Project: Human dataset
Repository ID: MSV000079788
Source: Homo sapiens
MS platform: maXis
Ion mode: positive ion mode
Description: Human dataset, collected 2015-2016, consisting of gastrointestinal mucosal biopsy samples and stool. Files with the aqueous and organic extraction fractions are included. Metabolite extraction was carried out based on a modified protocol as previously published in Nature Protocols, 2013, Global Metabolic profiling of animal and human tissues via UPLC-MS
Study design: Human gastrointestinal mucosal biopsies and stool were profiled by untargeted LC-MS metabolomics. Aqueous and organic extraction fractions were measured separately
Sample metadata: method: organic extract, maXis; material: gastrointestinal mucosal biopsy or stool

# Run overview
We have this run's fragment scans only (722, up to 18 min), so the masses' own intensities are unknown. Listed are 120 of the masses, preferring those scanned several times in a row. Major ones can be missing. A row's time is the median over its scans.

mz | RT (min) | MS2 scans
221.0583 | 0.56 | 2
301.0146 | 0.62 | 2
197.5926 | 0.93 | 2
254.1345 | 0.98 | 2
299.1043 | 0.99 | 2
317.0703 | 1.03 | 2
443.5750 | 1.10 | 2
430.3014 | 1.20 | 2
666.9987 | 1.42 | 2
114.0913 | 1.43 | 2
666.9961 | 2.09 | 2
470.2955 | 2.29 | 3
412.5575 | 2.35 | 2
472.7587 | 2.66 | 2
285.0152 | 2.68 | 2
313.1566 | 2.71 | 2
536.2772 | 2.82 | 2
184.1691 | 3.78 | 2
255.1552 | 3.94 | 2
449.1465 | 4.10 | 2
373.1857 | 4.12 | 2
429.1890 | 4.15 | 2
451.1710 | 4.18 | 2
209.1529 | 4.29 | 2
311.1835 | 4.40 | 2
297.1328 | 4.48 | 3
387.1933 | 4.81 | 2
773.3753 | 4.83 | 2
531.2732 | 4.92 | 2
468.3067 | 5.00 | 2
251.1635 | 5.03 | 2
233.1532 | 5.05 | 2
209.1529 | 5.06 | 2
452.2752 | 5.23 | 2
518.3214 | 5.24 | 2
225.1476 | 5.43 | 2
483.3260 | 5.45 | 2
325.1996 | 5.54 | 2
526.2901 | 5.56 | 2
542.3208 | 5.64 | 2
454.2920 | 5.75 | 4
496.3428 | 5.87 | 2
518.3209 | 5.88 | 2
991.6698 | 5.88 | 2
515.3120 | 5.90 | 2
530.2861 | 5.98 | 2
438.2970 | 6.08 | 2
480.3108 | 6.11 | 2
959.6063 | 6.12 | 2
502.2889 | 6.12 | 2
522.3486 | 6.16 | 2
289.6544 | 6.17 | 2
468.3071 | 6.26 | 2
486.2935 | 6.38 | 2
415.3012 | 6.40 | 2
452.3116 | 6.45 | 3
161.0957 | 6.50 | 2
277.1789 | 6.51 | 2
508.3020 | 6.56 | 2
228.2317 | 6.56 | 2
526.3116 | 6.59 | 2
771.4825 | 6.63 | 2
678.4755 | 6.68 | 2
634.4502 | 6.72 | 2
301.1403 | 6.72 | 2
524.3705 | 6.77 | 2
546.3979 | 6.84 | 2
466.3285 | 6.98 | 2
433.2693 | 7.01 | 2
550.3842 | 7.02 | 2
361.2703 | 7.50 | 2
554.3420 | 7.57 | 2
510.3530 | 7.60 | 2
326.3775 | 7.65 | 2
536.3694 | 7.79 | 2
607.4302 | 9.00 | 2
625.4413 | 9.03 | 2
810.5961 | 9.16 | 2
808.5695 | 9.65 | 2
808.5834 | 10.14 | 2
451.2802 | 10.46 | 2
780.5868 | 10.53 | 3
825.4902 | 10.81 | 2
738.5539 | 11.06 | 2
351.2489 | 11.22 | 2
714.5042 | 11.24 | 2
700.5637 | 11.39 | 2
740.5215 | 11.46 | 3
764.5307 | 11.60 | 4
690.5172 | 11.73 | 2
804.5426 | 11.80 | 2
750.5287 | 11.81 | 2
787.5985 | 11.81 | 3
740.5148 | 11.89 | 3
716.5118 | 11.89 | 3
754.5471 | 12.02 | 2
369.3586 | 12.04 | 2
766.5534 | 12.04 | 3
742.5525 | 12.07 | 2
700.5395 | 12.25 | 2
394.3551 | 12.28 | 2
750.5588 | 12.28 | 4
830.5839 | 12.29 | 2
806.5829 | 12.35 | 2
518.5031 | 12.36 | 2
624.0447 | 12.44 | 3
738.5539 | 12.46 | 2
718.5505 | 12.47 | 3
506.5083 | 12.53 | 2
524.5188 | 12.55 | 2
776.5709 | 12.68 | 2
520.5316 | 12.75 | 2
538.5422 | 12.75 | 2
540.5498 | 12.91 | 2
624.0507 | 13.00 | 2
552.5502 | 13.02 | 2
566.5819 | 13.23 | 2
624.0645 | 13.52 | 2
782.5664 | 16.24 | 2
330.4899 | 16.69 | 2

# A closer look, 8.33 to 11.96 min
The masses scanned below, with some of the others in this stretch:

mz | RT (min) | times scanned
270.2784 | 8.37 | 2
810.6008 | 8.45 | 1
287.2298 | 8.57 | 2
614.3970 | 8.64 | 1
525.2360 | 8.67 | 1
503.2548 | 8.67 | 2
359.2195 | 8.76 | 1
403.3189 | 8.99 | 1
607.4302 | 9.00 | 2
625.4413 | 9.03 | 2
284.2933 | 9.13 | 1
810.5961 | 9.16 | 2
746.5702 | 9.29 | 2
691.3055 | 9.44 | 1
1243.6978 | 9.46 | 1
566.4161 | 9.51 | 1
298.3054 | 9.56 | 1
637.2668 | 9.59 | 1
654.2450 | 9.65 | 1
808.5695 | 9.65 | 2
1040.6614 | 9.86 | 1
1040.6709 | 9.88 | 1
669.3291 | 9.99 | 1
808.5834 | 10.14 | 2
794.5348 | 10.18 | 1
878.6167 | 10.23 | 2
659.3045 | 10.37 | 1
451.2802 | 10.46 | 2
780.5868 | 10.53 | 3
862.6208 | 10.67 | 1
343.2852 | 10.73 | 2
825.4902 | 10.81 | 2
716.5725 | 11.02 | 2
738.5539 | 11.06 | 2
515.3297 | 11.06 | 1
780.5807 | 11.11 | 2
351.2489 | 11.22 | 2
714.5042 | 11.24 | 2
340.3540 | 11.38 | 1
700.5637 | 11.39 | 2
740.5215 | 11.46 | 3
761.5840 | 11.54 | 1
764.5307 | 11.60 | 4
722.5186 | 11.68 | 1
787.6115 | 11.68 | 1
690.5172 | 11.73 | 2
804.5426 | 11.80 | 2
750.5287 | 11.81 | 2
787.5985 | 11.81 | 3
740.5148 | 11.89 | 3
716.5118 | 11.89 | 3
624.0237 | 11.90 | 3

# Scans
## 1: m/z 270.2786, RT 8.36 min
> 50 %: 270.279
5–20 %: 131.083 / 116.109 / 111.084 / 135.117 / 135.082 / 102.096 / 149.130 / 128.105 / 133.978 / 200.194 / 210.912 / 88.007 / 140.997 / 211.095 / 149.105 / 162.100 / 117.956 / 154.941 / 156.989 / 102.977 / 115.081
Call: Composition C17H36NO+; not identified further. A better scan would help confirm this.

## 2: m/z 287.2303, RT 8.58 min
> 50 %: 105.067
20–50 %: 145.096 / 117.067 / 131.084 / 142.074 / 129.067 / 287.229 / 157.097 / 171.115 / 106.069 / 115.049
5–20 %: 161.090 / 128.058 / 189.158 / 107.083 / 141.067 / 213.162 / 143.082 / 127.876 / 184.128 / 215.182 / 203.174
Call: Fragments with one fitting formula: 115.049 C4H7N2O2+.

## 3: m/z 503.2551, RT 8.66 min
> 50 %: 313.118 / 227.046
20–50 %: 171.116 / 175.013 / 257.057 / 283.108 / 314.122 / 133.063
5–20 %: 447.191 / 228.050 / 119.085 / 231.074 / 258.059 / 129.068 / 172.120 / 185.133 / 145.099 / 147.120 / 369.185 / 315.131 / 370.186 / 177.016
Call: Tentative composition C28H40O6P+. (p = 0.52).
Peak assignments:
447.191 = C24H32O6P+ (loss of C4H8)
369.185 = C26H25O2+
313.118 = C15H22O5P+
283.108 = C14H20O4P+
227.046 = C10H12O4P+
185.133 = C14H17+
171.116 = C13H15+
133.063 = C9H9O+
129.068 = C10H9+
119.085 = C9H11+

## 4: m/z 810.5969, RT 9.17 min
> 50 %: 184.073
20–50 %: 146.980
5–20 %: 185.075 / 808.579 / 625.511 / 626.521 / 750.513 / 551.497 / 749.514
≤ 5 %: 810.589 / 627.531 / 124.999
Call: Likely formula C46H84NO8P ([M+H]+, ion C46H85NO8P+). (p = 0.89).
Peak assignments:
810.589 = C46H85NO8P+ precursor
627.531 = C41H71O4+
626.521 = C37H73NO4P+
625.511 = C34H74O7P+
184.073 = C5H15NO4P+
124.999 = C2H6O4P+

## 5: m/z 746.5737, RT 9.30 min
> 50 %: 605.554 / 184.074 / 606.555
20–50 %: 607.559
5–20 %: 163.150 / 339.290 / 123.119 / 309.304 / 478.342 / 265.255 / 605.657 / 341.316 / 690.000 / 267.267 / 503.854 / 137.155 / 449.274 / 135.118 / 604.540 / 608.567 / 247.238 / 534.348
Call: Tentative composition C41H81NO8P+. (p = 0.76).
Peak assignments:
606.555 = C35H77NO4P+
605.554 = C39H73O4+
604.540 = C35H75NO4P+
267.267 = C18H35O+

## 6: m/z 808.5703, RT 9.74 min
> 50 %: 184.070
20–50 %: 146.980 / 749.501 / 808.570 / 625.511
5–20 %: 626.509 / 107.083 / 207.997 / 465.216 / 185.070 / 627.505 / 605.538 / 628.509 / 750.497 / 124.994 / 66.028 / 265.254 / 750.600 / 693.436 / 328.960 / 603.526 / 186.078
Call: Likely formula C42H82NO11P ([M+H]+, ion C42H83NO11P+).

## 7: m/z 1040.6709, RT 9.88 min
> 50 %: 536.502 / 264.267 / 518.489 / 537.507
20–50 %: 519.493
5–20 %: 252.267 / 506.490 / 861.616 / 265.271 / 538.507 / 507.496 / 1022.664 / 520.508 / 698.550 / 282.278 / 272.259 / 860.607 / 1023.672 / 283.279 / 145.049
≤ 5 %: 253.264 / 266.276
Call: Tentative composition C52H98NO19+. (p = 0.59).
Peak assignments:
1022.664 = C52H96NO18+ (loss of H2O)
861.616 = C43H89O16+
860.607 = C46H86NO13+
698.550 = C40H76NO8+
518.489 = C34H64NO2+
506.490 = C33H64NO2+
282.278 = C18H36NO+
272.259 = C16H34NO2+
264.267 = C18H34N+
252.267 = C17H34N+
145.049 = C6H9O4+

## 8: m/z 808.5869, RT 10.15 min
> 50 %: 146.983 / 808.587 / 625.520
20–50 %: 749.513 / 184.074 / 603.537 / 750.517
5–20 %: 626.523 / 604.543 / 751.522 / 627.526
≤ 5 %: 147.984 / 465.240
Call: Composition C44H84NNaO8P+; not identified further. (p = 0.95). Likely class: Glycerophospholipids.
Peak assignments:
808.587 = C44H84NNaO8P+ precursor
749.513 = C41H75NaO8P+ (loss of C3H9N)
465.240 = C23H39NaO6P+

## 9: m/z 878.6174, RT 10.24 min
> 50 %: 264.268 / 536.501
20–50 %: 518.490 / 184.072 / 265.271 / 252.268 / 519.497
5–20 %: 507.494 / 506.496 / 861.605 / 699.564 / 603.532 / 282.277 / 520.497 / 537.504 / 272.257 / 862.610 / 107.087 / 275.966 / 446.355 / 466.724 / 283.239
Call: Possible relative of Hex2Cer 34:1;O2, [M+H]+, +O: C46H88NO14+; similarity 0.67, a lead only.

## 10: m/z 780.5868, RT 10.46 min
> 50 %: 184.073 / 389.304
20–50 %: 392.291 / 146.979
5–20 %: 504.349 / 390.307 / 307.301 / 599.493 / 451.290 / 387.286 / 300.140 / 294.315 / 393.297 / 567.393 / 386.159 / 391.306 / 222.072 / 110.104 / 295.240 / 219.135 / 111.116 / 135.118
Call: Tentative composition C45H83NO7P+.
Peak assignments:
389.304 = C25H41O3+
387.286 = C25H39O3+
307.301 = C21H39O+
294.315 = C20H40N+
184.073 = C5H15NO4P+
111.116 = C8H15+

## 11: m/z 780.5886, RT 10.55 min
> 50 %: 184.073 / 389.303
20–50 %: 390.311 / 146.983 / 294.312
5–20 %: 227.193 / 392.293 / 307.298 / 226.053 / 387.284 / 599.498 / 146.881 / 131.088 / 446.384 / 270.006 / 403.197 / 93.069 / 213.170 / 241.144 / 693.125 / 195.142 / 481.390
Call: Tentative composition C45H83NO7P+. (p = 0.79).
Peak assignments:
390.311 = C21H45NO3P+
389.303 = C25H41O3+
307.298 = C21H39O+
294.312 = C20H40N+
241.144 = C13H21O4+
184.073 = C5H15NO4P+
146.983 = C4H4O4P+
93.069 = C7H9+

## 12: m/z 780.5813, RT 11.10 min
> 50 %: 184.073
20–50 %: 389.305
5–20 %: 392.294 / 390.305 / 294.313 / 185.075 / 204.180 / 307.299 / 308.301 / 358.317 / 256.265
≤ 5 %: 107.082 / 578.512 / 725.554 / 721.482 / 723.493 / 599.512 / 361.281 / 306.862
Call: Tentative composition C45H83NO7P+. A better scan would help confirm this. (p = 0.81).
Peak assignments:
578.512 = C36H68NO4+
389.305 = C25H41O3+
307.299 = C21H39O+
294.313 = C20H40N+
256.265 = C16H34NO+
184.073 = C5H15NO4P+

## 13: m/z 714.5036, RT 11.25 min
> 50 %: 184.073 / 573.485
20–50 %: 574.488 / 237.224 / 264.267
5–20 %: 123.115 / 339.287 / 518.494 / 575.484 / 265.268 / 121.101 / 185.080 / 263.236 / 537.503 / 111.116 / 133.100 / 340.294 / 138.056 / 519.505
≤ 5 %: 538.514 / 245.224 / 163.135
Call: Tentative composition C39H73NO8P+. (p = 0.87).
Peak assignments:
573.485 = C37H65O4+
538.514 = C34H68NO3+
537.503 = C38H65O+
518.494 = C34H64NO2+
339.287 = C21H39O3+
264.267 = C18H34N+
263.236 = C18H31O+
245.224 = C18H29+
185.080 = C9H13O4+
184.073 = C5H15NO4P+
138.056 = C7H8NO2+
133.100 = C10H13+
123.115 = C9H15+
121.101 = C9H13+
111.116 = C8H15+

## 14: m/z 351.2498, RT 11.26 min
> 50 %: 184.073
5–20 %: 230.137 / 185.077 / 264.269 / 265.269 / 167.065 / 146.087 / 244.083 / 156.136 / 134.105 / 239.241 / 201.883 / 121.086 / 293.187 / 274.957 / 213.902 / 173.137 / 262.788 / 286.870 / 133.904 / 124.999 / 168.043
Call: Fragments with one fitting formula: 121.086 C5H13O3+.

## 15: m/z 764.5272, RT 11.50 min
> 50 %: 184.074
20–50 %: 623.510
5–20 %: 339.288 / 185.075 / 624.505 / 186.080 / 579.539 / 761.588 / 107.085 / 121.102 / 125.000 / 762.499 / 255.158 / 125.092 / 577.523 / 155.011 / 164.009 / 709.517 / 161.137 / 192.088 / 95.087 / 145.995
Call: Tentative composition C43H75NO8P+. A better scan would help confirm this. (p = 0.85).
Peak assignments:
709.517 = C41H74O7P+ (loss of C2HNO)
624.505 = C37H71NO4P+
339.288 = C21H39O3+
255.158 = C14H23O4+
164.009 = C4H7NO4P+
125.000 = C2H6O4P+
107.085 = C8H11+

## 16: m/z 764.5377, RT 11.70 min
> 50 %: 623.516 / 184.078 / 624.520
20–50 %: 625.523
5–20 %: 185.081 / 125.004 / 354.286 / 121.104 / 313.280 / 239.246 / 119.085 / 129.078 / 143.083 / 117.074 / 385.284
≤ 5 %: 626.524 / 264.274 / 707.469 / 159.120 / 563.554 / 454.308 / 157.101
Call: Tentative composition C40H79NO10P+. A better scan would help confirm this. (p = 0.53).
Peak assignments:
624.520 = C37H70NO6+
623.516 = C38H72O4P+
385.284 = C22H42O3P+
157.101 = C12H13+
119.085 = C9H11+

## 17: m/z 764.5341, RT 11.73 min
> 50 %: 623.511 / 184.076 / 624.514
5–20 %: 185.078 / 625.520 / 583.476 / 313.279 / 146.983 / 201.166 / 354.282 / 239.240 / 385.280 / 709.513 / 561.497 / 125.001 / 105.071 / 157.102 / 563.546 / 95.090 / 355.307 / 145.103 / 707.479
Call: Mass differences fit C2H8NO4P to 623.511. Fragments with one fitting formula: 157.102 C12H13+, 105.071 C8H9+.

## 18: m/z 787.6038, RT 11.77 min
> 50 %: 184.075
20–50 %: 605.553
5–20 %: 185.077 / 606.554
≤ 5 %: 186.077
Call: Composition C44H85NO8P+; not identified further. What was isolated is the M+1 isotope of that ion. (p = 0.96)

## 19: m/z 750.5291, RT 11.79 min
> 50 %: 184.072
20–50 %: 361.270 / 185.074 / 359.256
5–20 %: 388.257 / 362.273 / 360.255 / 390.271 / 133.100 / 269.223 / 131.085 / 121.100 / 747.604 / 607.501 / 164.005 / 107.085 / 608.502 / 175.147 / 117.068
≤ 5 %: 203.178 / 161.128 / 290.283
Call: Tentatively the lipid PC 31:1;O2 (C39H77NO10P, [M]+). (p = 0.59).
Peak assignments:
608.502 = C33H71NO6P+
607.501 = C34H72O6P+
388.257 = C20H39NO4P+
361.270 = C23H37O3+
359.256 = C23H35O3+
290.283 = C20H36N+
203.178 = C15H23+
184.072 = C5H15NO4P+
175.147 = C13H19+
133.100 = C10H13+
131.085 = C10H11+
121.100 = C9H13+
107.085 = C8H11+

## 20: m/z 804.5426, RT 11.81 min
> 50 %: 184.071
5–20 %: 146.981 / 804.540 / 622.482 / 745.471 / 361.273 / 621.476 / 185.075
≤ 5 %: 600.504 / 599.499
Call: Composition C44H80NNaO8P+; not identified further. (p = 0.95). Likely class: Glycerophospholipids. A better scan would help confirm this.
Peak assignments:
804.540 = C44H80NNaO8P+ precursor
745.471 = C41H71NaO8P+ (loss of C3H9N)
600.504 = C33H72NNaO4P+
146.981 = C2H5NaO4P+

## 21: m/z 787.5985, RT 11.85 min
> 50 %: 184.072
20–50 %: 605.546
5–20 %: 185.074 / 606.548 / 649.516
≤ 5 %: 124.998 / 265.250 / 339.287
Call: Composition C44H85NO8P+; not identified further. What was isolated is the M+1 isotope of that ion. (p = 0.92)

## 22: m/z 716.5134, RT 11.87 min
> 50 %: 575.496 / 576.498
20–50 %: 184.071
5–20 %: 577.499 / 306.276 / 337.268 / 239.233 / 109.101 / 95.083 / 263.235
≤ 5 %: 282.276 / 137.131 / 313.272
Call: Mass differences fit C2H8NO4P to 575.496. Fragments with one fitting formula: 109.101 C8H13+.

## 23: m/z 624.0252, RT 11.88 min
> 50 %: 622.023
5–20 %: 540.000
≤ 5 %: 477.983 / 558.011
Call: Likely inorganic or metal-containing ion. A better scan would help confirm this. (p = 0.78)

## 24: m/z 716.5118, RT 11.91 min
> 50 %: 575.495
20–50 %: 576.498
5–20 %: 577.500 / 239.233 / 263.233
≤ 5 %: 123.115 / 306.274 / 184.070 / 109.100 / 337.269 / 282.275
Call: Tentatively the lipid PE 34:3 (C39H72NO8P, [M+H]+). What was isolated is the M+2 isotope of that ion. (p = 0.57)

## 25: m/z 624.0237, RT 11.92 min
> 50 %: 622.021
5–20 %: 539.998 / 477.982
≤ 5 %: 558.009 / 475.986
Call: Likely inorganic or metal-containing ion. (p = 0.80)

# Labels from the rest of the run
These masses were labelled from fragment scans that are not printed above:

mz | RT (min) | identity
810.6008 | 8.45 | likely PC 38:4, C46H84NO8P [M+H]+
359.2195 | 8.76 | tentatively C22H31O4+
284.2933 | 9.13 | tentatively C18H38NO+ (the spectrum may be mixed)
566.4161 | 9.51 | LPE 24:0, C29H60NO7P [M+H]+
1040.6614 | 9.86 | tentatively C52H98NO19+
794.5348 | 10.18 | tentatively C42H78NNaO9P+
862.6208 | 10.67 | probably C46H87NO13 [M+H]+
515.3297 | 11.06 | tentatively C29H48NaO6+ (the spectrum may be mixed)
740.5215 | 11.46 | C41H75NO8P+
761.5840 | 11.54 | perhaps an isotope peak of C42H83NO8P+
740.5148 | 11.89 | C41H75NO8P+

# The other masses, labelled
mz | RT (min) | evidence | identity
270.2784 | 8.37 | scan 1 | probably C17H36NO+
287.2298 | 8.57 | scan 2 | unknown
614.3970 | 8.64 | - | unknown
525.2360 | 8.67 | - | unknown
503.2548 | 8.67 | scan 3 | tentatively C28H40O6P+
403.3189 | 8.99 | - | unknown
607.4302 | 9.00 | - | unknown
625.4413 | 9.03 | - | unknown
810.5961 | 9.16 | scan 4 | probably C46H84NO8P [M+H]+
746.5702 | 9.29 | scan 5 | tentatively C41H81NO8P+
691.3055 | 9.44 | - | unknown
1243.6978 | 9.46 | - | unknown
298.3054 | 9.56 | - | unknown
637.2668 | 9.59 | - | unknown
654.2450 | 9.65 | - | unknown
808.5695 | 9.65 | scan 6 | probably C42H82NO11P [M+H]+
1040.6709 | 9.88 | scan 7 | tentatively C52H98NO19+
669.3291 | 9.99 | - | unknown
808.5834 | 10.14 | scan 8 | C44H84NNaO8P+
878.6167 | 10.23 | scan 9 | unknown
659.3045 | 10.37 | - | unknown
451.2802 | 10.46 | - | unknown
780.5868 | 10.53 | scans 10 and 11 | tentatively C45H83NO7P+
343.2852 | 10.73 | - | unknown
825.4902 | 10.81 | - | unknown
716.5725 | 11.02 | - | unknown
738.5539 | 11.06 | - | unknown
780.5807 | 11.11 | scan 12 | tentatively C45H83NO7P+
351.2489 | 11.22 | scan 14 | unknown
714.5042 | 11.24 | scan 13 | tentatively C39H73NO8P+
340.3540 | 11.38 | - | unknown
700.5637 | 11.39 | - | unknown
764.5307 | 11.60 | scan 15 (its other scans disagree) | tentatively C43H75NO8P+
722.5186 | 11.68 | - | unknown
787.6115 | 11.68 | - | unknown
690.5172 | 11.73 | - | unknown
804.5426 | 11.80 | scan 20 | probably C44H80NNaO8P+
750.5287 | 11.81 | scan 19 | tentatively PC 31:1;O2, C39H77NO10P [M]+
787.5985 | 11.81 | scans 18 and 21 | perhaps an isotope peak of C44H85NO8P+
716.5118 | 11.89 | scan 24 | perhaps an isotope peak of C39H73NO8P+
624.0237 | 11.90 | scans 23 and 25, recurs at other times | probably an inorganic or metal-containing ion (perhaps background, or a peak's tail)